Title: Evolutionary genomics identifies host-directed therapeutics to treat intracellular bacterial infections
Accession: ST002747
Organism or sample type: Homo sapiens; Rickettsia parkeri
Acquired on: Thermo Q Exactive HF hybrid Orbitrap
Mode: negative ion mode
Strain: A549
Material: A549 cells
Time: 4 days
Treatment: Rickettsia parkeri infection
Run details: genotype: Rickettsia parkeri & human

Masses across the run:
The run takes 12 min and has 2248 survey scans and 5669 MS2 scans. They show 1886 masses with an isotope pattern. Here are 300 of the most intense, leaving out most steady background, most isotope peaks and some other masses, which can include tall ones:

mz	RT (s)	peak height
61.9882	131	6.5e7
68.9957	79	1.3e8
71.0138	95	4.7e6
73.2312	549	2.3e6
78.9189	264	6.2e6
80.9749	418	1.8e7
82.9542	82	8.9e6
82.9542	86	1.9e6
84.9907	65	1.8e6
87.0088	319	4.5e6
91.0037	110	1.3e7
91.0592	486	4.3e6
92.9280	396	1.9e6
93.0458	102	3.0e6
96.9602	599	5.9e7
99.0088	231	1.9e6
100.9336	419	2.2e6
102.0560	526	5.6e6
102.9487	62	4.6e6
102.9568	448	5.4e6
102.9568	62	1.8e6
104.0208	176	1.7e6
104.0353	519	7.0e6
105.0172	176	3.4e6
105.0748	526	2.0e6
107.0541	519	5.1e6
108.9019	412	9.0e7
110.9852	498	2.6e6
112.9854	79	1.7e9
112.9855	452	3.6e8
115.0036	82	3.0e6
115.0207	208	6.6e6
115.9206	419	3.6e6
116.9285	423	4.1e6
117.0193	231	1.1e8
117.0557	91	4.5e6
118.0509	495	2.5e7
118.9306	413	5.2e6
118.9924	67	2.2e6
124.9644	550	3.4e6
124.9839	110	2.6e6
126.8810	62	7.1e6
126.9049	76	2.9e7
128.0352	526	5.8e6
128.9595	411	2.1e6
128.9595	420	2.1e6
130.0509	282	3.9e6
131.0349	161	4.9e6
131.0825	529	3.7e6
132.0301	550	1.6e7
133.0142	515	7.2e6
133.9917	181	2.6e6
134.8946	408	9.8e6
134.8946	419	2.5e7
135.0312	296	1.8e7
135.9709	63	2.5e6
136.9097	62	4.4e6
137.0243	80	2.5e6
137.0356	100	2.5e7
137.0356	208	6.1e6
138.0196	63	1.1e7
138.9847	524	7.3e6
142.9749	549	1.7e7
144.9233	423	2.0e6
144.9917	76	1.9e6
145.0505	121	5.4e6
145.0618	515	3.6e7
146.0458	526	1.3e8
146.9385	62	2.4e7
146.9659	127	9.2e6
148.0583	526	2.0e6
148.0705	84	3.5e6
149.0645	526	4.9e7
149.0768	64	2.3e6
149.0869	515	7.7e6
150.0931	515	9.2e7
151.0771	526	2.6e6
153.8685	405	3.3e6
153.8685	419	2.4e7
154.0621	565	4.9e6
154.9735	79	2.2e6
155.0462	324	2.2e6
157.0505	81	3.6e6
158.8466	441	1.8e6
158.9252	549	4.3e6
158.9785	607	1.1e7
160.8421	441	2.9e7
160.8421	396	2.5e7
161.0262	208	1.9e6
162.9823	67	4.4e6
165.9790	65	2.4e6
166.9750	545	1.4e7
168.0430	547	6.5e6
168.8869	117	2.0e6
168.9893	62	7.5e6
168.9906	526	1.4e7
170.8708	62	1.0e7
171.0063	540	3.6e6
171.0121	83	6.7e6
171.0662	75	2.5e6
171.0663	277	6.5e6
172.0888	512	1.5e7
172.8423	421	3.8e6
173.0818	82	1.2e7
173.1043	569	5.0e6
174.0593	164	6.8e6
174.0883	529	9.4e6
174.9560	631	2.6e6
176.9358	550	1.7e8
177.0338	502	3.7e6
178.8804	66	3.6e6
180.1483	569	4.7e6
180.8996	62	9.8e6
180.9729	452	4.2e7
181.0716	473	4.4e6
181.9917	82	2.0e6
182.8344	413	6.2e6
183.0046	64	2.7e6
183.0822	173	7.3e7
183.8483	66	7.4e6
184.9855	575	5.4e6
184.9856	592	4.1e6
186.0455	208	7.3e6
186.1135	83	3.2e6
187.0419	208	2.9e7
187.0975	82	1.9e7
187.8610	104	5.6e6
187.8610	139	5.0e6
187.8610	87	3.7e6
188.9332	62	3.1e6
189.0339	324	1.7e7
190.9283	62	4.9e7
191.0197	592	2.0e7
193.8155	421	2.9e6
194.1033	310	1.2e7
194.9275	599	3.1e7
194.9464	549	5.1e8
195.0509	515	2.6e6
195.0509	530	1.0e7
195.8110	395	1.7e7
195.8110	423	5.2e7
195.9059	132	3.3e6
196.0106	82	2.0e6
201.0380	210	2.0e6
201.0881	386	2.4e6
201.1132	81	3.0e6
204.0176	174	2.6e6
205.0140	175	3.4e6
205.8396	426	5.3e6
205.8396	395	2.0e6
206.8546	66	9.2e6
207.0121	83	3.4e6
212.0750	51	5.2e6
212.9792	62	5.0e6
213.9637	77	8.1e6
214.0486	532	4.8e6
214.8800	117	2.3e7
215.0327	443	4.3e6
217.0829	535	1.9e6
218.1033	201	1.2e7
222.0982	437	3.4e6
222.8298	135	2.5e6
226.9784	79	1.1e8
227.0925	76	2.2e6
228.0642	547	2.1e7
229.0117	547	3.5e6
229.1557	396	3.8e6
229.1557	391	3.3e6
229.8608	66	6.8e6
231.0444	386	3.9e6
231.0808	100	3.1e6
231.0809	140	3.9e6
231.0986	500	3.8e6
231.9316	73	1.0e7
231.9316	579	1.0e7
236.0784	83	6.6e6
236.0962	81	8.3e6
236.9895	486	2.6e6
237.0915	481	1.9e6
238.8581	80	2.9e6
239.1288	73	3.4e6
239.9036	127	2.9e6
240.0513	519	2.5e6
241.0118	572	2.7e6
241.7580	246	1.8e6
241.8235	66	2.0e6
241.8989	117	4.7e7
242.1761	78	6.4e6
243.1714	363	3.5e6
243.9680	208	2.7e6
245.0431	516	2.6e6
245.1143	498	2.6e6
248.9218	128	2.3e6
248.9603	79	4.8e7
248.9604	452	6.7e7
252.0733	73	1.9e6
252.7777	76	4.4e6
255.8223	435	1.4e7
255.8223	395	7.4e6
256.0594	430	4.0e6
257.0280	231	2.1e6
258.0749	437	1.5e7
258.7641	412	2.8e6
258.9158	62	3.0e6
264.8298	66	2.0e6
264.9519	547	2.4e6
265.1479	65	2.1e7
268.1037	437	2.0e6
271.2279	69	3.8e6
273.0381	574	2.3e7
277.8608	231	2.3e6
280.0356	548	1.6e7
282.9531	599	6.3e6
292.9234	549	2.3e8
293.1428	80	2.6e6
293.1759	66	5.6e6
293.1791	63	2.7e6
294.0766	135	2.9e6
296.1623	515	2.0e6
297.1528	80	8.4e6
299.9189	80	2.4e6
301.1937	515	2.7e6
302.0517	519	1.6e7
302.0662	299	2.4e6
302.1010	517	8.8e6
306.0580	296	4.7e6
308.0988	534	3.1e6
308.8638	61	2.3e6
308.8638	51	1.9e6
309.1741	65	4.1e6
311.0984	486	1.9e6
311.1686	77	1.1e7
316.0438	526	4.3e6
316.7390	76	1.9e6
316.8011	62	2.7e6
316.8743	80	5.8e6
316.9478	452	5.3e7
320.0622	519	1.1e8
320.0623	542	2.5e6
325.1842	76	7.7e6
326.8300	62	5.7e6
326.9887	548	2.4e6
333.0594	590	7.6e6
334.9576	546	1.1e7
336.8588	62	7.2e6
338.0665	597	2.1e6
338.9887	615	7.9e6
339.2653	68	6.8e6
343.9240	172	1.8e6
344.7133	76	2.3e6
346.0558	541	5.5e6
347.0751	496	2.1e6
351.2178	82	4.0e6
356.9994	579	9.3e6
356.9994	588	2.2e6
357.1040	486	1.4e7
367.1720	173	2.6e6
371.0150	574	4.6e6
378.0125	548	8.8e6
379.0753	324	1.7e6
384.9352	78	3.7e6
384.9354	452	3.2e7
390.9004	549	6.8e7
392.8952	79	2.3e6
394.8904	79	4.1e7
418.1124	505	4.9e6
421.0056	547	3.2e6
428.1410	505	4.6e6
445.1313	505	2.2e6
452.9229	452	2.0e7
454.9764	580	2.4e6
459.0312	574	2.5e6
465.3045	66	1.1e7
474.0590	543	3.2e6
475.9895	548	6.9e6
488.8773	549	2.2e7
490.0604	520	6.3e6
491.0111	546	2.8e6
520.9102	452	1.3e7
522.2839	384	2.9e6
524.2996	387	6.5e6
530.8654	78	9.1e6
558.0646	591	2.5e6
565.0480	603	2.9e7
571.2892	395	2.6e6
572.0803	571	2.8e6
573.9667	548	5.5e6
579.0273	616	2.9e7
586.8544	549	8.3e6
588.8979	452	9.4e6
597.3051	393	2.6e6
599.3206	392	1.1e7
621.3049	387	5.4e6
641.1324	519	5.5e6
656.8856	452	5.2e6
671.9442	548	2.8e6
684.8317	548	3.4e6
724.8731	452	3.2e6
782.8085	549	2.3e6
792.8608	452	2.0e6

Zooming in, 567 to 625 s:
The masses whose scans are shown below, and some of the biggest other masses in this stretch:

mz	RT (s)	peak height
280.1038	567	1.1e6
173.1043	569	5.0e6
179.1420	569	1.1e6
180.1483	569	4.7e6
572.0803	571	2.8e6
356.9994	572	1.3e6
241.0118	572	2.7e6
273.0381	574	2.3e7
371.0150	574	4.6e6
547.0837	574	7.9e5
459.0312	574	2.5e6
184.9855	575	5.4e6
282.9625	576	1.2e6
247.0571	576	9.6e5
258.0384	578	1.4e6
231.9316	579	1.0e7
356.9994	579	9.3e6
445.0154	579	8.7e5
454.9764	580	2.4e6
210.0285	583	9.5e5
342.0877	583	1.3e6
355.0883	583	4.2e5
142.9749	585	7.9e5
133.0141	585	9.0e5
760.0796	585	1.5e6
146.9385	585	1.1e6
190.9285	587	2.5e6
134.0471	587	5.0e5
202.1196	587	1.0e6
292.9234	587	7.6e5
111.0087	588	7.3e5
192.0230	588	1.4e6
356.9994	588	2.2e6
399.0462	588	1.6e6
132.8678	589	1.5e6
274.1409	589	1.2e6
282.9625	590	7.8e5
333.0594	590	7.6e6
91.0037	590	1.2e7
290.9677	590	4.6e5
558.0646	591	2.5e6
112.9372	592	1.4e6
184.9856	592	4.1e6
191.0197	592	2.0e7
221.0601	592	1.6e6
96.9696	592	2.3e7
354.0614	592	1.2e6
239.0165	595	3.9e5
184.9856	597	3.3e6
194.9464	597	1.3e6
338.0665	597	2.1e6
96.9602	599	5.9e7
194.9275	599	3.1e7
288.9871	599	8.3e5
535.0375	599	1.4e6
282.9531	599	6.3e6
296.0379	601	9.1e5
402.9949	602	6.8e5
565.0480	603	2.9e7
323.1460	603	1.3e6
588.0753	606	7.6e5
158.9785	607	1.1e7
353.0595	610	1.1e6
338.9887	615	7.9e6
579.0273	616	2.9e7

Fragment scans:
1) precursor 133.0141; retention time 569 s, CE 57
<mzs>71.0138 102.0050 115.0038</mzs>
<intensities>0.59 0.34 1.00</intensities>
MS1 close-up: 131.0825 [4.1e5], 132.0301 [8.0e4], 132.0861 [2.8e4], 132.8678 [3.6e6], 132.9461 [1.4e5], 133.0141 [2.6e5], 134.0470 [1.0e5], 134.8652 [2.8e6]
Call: The ion is C4H5O5-.
Peak formulas, by exact mass:
- 115.0038 C4H3O4- (H2O lost)
- 71.0138 C3H3O2- (CH2O3 lost)

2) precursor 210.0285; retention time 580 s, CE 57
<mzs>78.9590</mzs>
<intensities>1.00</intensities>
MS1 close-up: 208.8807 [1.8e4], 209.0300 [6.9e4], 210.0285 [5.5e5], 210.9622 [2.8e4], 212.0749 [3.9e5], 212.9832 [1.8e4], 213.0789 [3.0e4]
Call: C4H9N3O5P-; most likely C4H10N3O5P as [M-H]-. No structure assigned.
Peak formulas, by exact mass:
- 78.9590 O3P-
Chance of each structure for C4H10N3O5P [M-H]-:
- 38% Phosphocreatine, CN(CC(=O)O)C(=N)NP(=O)(O)O
- 9% phosphono 2-[carbamimidoyl(methyl)amino]acetate, CN(CC(=O)OP(=O)(O)O)C(=N)N
- 5% 3-[[amino-(phosphonoamino)methylidene]amino]propanoic acid, NC(=NCCC(=O)O)NP(=O)(O)O
- 48% none of these

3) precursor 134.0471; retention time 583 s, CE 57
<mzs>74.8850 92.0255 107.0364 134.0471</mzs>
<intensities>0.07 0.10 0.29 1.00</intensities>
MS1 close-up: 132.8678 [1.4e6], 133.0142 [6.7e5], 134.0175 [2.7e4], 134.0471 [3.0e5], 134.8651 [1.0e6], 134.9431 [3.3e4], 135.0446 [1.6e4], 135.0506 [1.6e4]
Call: The ion is C5H4N5-. Possibly formed in the source.
Peak formulas, by exact mass:
- 134.0471 C5H4N5- (precursor)
- 107.0364 C4H3N4- (HCN lost)
- 92.0255 C4H2N3- (CH2N2 lost)

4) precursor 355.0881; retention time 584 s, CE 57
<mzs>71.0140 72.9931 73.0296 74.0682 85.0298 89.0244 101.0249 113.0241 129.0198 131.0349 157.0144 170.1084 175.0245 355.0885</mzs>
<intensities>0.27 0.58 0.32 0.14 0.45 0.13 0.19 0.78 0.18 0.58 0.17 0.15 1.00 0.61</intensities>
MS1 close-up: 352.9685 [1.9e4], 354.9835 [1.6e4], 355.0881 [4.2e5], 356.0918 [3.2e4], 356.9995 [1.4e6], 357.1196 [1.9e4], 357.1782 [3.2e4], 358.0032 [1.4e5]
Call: C12H19O12-; most likely C12H20O12 as [M-H]-. No structure assigned.
Peak formulas, by exact mass:
- 355.0885 C12H19O12- (precursor)
- 175.0245 C6H7O6-
- 157.0144 C6H5O5-
- 131.0349 C5H7O4-
- 129.0198 C5H5O4-
- 113.0241 C5H5O3-
- 101.0249 C4H5O3-
- 89.0244 C3H5O3-
- 85.0298 C4H5O2-
- 73.0296 C3H5O2-
- 72.9931 C2HO3-
- 71.0140 C3H3O2-

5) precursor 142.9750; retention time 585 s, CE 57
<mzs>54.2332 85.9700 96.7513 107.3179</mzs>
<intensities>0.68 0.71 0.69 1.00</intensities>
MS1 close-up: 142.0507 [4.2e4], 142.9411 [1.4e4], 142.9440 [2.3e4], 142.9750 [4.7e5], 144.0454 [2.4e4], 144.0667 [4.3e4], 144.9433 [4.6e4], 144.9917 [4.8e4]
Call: Tentative composition C2H4ClO5-. This ion alone may not settle the call. Some main peaks are unassigned, so the spectrum may be mixed.

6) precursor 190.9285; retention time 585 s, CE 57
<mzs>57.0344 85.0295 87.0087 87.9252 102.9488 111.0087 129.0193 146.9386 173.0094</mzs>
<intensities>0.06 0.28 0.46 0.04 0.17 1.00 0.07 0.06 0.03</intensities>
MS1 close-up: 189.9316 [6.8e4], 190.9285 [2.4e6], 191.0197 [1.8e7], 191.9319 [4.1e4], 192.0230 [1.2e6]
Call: Likely inorganic or metal-containing ion. The spectrum may be mixed.

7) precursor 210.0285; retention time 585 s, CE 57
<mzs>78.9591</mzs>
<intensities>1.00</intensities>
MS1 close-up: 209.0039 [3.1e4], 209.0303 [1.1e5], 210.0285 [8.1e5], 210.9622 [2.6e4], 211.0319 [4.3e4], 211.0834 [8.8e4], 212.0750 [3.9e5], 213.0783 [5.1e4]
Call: [M-H]- of C4H10N3O5P, probably Phosphocreatine, CN(CC(=O)O)C(=N)NP(=O)(O)O.
Peak formulas, by exact mass:
- 78.9591 O3P- metaphosphate
Chance of each structure for C4H10N3O5P [M-H]-:
- 75% Phosphocreatine, CN(CC(=O)O)C(=N)NP(=O)(O)O
- 25% none of these

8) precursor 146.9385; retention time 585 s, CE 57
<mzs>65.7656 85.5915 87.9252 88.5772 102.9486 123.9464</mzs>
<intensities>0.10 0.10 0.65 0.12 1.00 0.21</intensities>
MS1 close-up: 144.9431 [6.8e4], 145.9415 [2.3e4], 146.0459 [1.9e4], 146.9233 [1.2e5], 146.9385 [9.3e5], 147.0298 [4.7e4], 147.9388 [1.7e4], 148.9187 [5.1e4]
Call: Likely inorganic or metal-containing ion.

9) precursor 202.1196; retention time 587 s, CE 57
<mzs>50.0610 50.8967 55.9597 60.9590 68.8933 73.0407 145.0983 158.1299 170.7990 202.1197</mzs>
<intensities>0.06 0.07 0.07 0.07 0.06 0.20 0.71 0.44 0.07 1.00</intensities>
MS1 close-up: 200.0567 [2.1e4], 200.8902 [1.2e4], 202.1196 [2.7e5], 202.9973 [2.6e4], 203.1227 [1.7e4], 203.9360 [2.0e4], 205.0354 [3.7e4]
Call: [M-H]- of C8H17N3O3; a weak lead is GK dipeptide, NCCCCC(NC(=O)CN)C(=O)O or something close to it.
Peak formulas, by exact mass:
- 202.1197 C8H16N3O3- (precursor)
- 158.1299 C7H16N3O- (CO2 lost)
- 145.0983 C6H13N2O2- (C2H3NO lost)
- 73.0407 C2H5N2O-

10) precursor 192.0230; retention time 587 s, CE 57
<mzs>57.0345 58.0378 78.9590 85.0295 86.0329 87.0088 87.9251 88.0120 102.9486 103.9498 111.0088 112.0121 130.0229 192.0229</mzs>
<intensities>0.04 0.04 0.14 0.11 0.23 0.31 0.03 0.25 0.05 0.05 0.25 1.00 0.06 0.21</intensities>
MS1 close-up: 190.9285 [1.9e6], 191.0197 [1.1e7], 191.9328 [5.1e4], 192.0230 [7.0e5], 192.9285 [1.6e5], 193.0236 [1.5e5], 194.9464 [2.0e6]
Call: The ion is C6H7O7-. The selected precursor is its M+1 isotope peak.

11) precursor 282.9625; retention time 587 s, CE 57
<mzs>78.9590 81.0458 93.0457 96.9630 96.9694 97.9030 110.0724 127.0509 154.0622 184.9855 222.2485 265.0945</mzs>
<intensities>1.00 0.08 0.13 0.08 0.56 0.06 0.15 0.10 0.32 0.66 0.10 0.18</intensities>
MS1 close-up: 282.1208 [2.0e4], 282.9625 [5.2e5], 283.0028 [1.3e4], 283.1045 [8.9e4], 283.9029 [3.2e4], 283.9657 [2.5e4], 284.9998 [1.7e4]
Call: Likely inorganic or metal-containing ion. This scan alone may not settle the call.

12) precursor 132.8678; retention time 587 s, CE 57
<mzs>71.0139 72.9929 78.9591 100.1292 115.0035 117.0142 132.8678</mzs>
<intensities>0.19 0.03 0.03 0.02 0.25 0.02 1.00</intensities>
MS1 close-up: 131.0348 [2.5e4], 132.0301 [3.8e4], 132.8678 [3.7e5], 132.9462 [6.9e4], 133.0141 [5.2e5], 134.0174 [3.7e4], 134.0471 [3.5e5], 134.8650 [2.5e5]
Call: Formula: undetermined. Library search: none. The spectrum may be mixed.

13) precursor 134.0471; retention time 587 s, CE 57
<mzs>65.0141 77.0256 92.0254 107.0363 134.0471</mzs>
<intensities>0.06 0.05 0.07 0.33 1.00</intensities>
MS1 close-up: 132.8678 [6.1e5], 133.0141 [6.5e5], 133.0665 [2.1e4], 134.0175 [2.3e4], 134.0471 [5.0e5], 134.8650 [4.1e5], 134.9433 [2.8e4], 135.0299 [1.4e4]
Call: Likely Adenine, Nc1nc[nH]c2ncnc1-2 or a close isomer (C5H5N5, [M-H]-).
Peak formulas, by exact mass:
- 134.0471 C5H4N5- (precursor)
- 107.0363 C4H3N4- (HCN lost)
- 92.0254 C4H2N3- (CH2N2 lost)
- 65.0141 C3HN2- (C2H3N3 lost)
Chance of each structure for C5H5N5 [M-H]-:
- 47% Adenine, Nc1nc[nH]c2ncnc1-2
- 53% none of these

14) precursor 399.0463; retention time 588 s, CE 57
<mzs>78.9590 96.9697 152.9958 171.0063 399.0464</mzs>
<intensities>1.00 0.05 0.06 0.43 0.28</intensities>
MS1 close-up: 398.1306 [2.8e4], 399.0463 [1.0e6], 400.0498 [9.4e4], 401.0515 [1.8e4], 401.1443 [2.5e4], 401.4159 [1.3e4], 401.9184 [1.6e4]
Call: [M-H]- of C9H22O13P2; best candidate, uncertain: bis(glycerophospho)glycerol, O=P(O)(OCC(O)CO)OCC(O)COP(=O)(O)OCC(O)CO.
Peak formulas, by exact mass:
- 399.0464 C9H21O13P2- (precursor)
- 171.0063 C3H8O6P-
- 152.9958 C3H6O5P-
- 96.9697 H2O4P-
- 78.9590 O3P-
Chance of each structure for C9H22O13P2 [M-H]-:
- 68% bis(glycerophospho)glycerol, O=P(O)(OCC(O)CO)OCC(O)COP(=O)(O)OCC(O)CO
- 6% O=P(O)(OCC(O)CO)OP(=O)(OCC(O)CO)OCC(O)CO
- 26% none of these

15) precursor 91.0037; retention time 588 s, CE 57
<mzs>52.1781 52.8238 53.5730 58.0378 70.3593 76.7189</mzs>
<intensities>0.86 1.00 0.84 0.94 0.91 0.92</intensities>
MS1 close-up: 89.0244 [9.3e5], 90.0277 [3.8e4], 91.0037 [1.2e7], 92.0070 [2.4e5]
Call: Tentative composition C2H3O4-. This scan alone may not settle the call. Some main peaks are unassigned, so the spectrum may be mixed.

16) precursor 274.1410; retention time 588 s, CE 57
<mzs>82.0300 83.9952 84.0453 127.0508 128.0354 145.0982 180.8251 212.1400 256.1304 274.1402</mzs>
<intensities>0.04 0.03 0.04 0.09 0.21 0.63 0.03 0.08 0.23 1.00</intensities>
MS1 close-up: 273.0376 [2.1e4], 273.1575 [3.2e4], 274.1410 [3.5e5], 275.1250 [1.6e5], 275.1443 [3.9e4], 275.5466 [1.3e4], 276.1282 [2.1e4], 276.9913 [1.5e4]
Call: The ion is C11H20N3O5-.
Peak formulas, by exact mass:
- 274.1402 C11H20N3O5- (precursor)
- 256.1304 C11H18N3O4- (H2O lost)
- 212.1400 C10H18N3O2- (CH2O3 lost)
- 145.0982 C6H13N2O2-
- 128.0354 C5H6NO3-
- 127.0508 C5H7N2O2-
- 84.0453 C4H6NO-
- 82.0300 C4H4NO-

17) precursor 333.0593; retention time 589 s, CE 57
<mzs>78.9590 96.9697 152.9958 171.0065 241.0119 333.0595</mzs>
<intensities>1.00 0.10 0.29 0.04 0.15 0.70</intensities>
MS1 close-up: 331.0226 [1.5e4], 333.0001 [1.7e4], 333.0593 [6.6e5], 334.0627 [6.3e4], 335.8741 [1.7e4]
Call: The ion is C9H18O11P-.
Peak formulas, by exact mass:
- 333.0595 C9H18O11P- (precursor)
- 241.0119 C6H10O8P- (C3H8O3 lost)
- 171.0065 C3H8O6P-
- 152.9958 C3H6O5P-
- 96.9697 H2O4P-
- 78.9590 O3P-

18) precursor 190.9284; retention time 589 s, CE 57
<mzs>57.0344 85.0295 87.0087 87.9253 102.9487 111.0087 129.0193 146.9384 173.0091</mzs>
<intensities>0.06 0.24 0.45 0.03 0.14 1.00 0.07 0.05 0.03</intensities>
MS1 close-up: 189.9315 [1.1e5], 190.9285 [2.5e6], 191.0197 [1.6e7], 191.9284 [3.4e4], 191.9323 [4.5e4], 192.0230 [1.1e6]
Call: Likely inorganic or metal-containing ion. The spectrum may be mixed.

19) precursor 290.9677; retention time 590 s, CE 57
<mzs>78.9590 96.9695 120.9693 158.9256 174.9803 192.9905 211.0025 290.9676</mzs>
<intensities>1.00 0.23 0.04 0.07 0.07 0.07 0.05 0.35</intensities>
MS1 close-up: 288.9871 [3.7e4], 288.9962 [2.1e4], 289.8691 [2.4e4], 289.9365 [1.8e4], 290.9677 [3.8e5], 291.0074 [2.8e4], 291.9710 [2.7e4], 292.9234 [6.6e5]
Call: C5H9O10P2-; most likely C5H10O10P2 as [M-H]-. No structure assigned.
Peak formulas, by exact mass:
- 290.9676 C5H9O10P2- (precursor)
- 192.9905 C5H6O6P- (H3PO4 lost)
- 120.9693 C2H2O4P-
- 96.9695 H2O4P-
- 78.9590 O3P-
Chance of each structure for C5H10O10P2 [M-H]-:
- 17% 5-phospho-ribose cyclic-1,2-phosphate, O=P(O)(O)OCC1OC2OP(=O)(O)OC2C1O
- 5% O=C1COP(=O)(O)OP(=O)(O)OCC(O)C1O
- 78% none of these

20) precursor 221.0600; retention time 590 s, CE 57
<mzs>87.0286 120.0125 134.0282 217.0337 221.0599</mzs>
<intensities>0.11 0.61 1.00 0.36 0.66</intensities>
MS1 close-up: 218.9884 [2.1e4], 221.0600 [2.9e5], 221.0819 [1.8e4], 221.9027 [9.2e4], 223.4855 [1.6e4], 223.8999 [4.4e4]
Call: Likely Cystathionine, NC(CCSCC(N)C(=O)O)C(=O)O or a close isomer (C7H14N2O4S, [M-H]-).
Peak formulas, by exact mass:
- 221.0599 C7H13N2O4S- (precursor)
- 134.0282 C4H8NO2S- (C3H5NO2 lost)
- 120.0125 C3H6NO2S-
Chance of each structure for C7H14N2O4S [M-H]-:
- 44% Cystathionine, NC(CCSCC(N)C(=O)O)C(=O)O
- 56% none of these

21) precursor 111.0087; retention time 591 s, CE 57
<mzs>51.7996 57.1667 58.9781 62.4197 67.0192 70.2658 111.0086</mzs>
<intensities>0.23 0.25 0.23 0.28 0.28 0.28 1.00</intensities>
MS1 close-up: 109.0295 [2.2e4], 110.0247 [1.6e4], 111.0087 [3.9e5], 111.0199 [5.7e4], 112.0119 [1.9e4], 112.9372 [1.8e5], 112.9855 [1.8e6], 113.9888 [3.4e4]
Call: The ion is C5H3O3-. This scan alone may not settle the call.

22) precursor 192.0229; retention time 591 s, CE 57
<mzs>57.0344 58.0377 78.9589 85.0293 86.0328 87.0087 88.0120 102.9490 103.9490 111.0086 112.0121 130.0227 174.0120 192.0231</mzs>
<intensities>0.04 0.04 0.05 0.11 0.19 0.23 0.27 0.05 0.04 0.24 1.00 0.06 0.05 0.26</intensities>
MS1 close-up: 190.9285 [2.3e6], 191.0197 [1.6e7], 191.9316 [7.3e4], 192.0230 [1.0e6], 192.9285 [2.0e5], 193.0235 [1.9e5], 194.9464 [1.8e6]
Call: The ion is C6H7O7-. The selected precursor is its M+1 isotope peak.

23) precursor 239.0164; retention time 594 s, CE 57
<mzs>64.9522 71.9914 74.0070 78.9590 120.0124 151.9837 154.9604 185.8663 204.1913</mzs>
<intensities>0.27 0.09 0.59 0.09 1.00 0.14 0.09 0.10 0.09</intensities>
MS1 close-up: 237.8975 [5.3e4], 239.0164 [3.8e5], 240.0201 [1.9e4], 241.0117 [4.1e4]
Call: [M-H]-, C6H12N2O4S2, NC(CSSCC(N)C(=O)O)C(=O)O, Cystine [level 2].
Peak formulas, by exact mass:
- 151.9837 C3H6NO2S2- (C3H5NO2 lost)
- 120.0124 C3H6NO2S-
- 74.0070 C2H4NS-
- 71.9914 C2H2NS-
- 64.9522 HS2-

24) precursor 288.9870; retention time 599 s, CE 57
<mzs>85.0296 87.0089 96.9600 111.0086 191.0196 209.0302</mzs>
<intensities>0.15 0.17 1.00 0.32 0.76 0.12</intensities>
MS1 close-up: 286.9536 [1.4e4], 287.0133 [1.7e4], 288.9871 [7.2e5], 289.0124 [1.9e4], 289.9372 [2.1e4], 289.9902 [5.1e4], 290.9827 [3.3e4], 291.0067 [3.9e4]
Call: The ion is C6H9O11S-.
Peak formulas, by exact mass:
- 209.0302 C6H9O8- (SO3 lost)
- 191.0196 C6H7O7- (H2O4S lost)
- 111.0086 C5H3O3-
- 96.9600 HO4S-
- 87.0089 C3H3O3-
- 85.0296 C4H5O2-

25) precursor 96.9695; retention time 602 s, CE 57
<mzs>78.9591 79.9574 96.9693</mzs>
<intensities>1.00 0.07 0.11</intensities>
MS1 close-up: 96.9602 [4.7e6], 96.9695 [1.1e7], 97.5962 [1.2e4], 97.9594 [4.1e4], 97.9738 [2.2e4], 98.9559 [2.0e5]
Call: The ion is H2O4P-. Possibly formed in the source.
Peak formulas, by exact mass:
- 96.9693 H2O4P- (precursor)
- 78.9591 O3P- (H2O lost)

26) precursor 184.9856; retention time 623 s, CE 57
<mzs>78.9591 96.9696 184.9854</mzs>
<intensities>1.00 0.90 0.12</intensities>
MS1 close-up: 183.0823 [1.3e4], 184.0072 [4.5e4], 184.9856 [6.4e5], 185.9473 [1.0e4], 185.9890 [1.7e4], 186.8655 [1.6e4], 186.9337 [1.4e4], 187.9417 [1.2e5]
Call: C3H6O7P-; most likely C3H7O7P as [M-H]-. No structure assigned.
Peak formulas, by exact mass:
- 184.9854 C3H6O7P- (precursor)
- 96.9696 H2O4P- (C3H4O3 lost)
- 78.9591 O3P-
Chance of each structure for C3H7O7P [M-H]-:
- 21% 3-phosphoglyceric acid, O=C(O)C(O)COP(=O)(O)O
- 13% 2-phosphoglyceric acid, O=C(O)C(CO)OP(=O)(O)O
- 66% none of these

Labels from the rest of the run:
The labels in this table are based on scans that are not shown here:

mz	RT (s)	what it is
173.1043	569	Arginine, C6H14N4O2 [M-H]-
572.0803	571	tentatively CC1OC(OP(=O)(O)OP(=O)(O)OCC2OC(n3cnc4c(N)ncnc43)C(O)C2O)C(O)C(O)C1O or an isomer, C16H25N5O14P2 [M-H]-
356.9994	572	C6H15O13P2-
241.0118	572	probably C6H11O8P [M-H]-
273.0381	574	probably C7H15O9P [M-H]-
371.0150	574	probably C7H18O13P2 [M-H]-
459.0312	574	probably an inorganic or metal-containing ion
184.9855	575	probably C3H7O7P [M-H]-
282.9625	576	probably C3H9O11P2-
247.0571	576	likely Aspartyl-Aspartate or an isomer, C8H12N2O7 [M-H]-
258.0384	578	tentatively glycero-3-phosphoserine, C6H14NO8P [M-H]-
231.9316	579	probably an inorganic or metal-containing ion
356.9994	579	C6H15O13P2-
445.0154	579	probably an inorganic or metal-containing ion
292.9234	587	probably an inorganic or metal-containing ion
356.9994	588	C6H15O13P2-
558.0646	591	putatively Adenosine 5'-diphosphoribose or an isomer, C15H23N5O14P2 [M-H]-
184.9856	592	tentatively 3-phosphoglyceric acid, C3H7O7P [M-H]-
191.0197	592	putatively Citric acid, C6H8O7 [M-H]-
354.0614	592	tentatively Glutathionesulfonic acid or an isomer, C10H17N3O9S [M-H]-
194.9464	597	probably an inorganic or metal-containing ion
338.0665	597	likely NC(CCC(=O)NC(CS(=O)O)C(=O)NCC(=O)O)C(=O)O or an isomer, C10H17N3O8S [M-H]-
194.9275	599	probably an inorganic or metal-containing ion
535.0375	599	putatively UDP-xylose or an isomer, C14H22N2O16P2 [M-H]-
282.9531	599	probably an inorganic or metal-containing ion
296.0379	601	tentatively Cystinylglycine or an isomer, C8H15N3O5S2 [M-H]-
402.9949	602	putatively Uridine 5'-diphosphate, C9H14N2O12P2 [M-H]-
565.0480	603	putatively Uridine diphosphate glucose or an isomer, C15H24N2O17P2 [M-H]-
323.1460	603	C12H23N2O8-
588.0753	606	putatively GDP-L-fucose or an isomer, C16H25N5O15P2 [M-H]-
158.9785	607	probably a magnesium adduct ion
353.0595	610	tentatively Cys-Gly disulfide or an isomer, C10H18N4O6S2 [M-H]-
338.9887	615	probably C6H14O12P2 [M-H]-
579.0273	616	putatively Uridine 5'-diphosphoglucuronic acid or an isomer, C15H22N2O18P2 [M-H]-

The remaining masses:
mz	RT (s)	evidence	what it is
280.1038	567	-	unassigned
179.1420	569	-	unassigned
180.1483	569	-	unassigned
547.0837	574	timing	probably [2M-H]- of the molecule that gives 273.0381 (C7H15O9P)
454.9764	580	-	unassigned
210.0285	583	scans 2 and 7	likely Phosphocreatine, C4H10N3O5P [M-H]-
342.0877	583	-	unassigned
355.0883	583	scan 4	probably C12H20O12 [M-H]-
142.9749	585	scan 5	tentatively C2H4ClO5- (the spectrum may be mixed)
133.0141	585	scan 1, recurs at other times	C4H5O5- (perhaps background, or a peak's tail)
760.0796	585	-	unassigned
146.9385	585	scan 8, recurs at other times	probably an inorganic or metal-containing ion (perhaps background, or a peak's tail)
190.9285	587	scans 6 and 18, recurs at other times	probably an inorganic or metal-containing ion (perhaps background, or a peak's tail)
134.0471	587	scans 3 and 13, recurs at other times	likely Adenine or an isomer, C5H5N5 [M-H]- (perhaps background, or a peak's tail)
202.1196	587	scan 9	tentatively GK dipeptide or an isomer, C8H17N3O3 [M-H]-
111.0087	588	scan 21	probably C5H3O3-
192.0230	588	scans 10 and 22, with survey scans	probably an isotope peak of 191.0197
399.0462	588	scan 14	tentatively bis(glycerophospho)glycerol, C9H22O13P2 [M-H]-
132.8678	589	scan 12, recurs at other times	unassigned (perhaps background, or a peak's tail)
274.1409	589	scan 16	C11H20N3O5-
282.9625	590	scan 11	probably an inorganic or metal-containing ion
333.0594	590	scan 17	C9H18O11P-
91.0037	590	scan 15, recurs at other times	tentatively C2H3O4- (the spectrum may be mixed) (perhaps background, or a peak's tail)
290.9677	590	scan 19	probably C5H10O10P2 [M-H]-
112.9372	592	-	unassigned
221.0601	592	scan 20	likely Cystathionine or an isomer, C7H14N2O4S [M-H]-
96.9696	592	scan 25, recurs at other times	probably H2O4P- (perhaps background, or a peak's tail)
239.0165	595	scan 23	putatively Cystine, C6H12N2O4S2 [M-H]-
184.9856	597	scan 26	probably C3H7O7P [M-H]-
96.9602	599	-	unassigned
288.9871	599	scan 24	C6H9O11S-

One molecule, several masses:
- At 574 s, 2 masses probably come from one molecule, C7H15O9P: 273.0381 [M-H]- and 547.0837 [2M-H]-.